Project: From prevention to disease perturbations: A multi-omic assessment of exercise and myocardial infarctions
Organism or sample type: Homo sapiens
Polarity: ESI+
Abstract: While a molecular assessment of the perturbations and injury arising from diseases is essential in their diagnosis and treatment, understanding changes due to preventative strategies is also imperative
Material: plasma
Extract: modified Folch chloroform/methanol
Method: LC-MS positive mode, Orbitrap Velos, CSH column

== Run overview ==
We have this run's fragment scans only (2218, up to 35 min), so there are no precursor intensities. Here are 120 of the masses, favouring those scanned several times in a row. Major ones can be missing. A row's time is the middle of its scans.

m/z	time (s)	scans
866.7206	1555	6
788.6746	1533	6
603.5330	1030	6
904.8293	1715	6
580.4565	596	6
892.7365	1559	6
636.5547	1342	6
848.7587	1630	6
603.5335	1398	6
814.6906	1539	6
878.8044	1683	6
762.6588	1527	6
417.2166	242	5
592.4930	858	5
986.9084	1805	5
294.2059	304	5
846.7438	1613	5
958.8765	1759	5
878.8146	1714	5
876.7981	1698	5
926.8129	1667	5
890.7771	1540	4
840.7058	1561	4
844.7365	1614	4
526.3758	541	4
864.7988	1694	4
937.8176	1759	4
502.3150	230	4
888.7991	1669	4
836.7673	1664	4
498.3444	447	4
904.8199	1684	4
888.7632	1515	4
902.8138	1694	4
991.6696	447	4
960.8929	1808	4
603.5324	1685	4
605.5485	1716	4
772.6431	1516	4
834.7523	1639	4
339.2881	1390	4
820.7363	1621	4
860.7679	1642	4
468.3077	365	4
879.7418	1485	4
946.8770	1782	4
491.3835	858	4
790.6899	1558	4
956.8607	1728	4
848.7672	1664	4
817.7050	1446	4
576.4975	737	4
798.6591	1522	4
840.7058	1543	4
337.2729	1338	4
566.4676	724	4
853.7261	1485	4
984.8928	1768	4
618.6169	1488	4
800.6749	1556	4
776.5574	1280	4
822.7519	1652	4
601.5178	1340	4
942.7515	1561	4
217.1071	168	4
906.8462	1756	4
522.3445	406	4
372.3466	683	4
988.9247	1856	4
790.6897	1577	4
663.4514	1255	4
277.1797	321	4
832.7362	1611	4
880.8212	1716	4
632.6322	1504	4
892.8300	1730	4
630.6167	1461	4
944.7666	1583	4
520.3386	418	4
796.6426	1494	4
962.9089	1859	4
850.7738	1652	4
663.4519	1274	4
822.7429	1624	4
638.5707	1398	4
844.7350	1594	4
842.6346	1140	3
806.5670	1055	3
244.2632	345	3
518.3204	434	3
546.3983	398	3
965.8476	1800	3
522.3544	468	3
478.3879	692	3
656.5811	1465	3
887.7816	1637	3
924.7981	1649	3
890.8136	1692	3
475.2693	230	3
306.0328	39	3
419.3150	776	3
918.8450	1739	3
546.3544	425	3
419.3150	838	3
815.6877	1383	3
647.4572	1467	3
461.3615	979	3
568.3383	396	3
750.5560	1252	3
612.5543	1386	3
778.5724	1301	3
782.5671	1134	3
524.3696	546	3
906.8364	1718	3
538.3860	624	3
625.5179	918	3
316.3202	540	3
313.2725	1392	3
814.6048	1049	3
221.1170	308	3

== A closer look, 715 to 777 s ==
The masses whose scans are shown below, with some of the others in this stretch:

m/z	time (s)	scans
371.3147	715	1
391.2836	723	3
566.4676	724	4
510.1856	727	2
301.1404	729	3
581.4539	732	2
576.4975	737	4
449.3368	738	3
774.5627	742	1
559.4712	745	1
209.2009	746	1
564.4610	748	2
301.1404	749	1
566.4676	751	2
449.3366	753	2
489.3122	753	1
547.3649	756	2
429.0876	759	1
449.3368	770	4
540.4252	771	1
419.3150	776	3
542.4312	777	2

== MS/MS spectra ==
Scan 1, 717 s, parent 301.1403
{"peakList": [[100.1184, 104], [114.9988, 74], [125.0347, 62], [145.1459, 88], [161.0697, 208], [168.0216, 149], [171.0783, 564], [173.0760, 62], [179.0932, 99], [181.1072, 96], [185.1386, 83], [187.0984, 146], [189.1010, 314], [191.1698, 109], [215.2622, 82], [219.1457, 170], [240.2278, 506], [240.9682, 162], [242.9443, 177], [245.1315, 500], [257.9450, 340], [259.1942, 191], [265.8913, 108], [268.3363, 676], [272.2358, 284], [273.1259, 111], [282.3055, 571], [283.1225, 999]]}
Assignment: Ion formula C16H22NaO4+; adduct and structure open. A better scan would help confirm this.

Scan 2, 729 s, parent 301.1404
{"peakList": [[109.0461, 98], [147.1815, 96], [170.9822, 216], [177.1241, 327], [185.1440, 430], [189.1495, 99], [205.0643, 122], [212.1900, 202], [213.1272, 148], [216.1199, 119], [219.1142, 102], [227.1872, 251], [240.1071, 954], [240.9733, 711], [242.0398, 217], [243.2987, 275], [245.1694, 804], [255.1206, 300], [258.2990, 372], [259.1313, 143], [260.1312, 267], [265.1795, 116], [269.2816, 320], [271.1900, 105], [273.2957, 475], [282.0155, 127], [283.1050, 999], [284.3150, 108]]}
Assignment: Ion formula C16H22NaO4+; adduct and structure open. This ion alone may not settle the call.

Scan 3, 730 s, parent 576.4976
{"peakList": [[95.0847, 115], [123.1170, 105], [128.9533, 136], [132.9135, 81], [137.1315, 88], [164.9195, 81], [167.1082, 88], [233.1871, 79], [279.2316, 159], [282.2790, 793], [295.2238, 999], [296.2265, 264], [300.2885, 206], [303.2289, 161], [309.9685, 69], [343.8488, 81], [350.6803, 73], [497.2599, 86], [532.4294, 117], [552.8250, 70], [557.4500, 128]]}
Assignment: Ion formula probably C36H66NO4+. A better scan would help confirm this.

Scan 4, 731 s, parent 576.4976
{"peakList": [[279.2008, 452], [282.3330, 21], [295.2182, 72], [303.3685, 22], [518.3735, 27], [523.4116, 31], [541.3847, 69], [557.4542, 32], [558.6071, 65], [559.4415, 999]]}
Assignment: Ion formula probably C36H66NO4+. A better scan would help confirm this. Much of the strong signal is not assigned to this ion.

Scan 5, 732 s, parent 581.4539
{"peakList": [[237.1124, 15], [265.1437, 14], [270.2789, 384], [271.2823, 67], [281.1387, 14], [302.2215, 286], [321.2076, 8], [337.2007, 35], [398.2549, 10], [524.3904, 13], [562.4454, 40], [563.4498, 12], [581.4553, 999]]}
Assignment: Ion formula probably C36H62NaO4+. This ion alone may not settle the call.

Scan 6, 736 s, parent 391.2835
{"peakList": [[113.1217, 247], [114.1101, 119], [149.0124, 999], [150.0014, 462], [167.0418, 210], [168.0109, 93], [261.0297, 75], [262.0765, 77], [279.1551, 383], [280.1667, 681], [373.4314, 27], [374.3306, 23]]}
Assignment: Ion formula probably C24H39O4+. Much of the strong signal is not assigned to this ion.

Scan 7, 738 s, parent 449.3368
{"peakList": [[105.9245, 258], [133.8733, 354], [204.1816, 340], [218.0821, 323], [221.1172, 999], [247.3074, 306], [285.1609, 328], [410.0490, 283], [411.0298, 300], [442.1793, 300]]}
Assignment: Ion formula probably C26H45N2O4+. A better scan would help confirm this.

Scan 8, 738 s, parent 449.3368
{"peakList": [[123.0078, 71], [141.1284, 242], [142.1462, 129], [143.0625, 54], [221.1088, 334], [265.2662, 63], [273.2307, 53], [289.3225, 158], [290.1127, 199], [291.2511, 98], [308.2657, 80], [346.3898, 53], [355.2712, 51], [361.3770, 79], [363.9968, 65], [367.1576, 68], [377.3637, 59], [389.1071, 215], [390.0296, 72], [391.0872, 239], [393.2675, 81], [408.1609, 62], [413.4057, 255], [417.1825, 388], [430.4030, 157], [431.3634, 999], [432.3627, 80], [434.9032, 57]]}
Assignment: Ion formula probably C26H45N2O4+. A better scan would help confirm this. Much of the strong signal is not assigned to this ion.

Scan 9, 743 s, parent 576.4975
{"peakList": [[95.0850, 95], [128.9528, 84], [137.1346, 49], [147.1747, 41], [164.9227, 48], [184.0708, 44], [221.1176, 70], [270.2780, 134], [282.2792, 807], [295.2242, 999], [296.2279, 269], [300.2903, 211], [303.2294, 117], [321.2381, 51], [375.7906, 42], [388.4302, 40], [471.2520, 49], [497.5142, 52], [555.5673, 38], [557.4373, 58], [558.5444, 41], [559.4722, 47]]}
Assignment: Ion formula probably C36H66NO4+. A better scan would help confirm this.

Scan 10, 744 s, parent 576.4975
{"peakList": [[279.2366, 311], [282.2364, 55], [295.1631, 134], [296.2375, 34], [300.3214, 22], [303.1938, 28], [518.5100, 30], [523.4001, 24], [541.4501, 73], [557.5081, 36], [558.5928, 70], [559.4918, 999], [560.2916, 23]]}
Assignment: Ion formula probably C36H66NO4+. A better scan would help confirm this.

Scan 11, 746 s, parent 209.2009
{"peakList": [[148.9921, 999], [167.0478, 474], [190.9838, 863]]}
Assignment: Likely siloxane background ion. A better scan would help confirm this. Estimated probability 0.90.

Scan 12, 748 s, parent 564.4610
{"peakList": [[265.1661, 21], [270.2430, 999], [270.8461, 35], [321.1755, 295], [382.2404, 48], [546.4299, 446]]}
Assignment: Tentative formulas, best first: C34H62NO5+ 0.53.

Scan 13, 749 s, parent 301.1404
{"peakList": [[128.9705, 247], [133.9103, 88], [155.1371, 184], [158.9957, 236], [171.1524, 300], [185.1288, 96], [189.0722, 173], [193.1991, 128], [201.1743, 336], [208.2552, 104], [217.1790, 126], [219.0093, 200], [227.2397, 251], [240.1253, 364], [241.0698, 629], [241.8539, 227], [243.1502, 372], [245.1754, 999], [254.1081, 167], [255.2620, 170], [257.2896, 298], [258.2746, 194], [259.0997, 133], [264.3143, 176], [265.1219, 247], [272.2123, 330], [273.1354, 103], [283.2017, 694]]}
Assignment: Ion formula probably C16H22NaO4+. A better scan would help confirm this.

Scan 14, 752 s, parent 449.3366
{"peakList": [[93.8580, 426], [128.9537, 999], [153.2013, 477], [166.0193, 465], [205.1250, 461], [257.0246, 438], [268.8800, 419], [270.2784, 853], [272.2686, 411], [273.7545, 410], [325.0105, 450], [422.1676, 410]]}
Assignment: Ion formula probably C26H45N2O4+. A better scan would help confirm this.

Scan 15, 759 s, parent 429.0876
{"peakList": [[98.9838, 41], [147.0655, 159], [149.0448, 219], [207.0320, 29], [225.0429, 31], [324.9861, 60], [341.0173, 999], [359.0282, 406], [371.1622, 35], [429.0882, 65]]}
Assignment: Likely siloxane background ion. Estimated probability 0.95.

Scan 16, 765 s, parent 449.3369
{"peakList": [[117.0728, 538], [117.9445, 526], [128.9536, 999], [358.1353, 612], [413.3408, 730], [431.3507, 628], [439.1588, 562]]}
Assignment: Ion formula probably C26H45N2O4+. A better scan would help confirm this.

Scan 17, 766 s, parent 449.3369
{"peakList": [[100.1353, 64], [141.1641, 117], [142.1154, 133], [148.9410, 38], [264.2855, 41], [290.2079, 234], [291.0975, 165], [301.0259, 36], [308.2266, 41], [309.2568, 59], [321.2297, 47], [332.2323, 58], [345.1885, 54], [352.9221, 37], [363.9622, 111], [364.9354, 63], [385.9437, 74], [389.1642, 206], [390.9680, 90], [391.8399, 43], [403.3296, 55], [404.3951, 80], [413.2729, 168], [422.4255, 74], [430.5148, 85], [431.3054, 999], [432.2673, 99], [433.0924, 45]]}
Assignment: Ion formula probably C26H45N2O4+. A better scan would help confirm this.

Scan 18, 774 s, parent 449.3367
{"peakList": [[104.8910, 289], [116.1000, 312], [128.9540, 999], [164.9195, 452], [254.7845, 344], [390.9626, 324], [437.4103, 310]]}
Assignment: Ion formula C26H45N2O4+; adduct and structure open. A better scan would help confirm this.

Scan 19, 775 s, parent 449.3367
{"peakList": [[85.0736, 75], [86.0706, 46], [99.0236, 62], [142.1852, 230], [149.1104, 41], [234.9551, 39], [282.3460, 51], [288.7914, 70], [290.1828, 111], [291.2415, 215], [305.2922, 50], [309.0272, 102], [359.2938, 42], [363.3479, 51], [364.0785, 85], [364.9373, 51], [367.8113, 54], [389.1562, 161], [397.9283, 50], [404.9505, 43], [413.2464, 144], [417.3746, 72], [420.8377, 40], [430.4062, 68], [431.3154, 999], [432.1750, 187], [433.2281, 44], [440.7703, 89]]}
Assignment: Ion formula probably C26H45N2O4+. A better scan would help confirm this. Much of the strong signal is not assigned to this ion.

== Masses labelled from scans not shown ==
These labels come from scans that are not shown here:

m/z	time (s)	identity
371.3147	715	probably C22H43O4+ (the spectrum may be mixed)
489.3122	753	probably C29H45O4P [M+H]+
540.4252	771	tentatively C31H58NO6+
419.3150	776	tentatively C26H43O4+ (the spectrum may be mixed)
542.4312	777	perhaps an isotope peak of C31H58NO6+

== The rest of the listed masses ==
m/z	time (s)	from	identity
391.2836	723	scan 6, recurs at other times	tentatively C24H39O4+ (the spectrum may be mixed) (perhaps background, or a peak's tail)
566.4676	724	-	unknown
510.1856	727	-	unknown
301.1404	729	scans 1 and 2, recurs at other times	probably C16H22NaO4+ (perhaps background, or a peak's tail)
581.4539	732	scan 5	tentatively C36H62NaO4+
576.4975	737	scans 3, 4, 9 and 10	tentatively C36H66NO4+
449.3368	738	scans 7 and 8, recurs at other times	tentatively C26H45N2O4+ (perhaps background, or a peak's tail)
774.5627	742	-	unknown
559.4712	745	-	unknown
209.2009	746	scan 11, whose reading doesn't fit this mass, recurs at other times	unknown (perhaps background, or a peak's tail)
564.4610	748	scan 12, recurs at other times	unknown (perhaps background, or a peak's tail)
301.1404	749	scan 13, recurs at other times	tentatively C16H22NaO4+ (perhaps background, or a peak's tail)
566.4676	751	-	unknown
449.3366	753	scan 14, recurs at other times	tentatively C26H45N2O4+ (perhaps background, or a peak's tail)
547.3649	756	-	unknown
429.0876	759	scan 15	probably a siloxane background ion
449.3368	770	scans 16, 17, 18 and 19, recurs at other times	tentatively C26H45N2O4+ (perhaps background, or a peak's tail)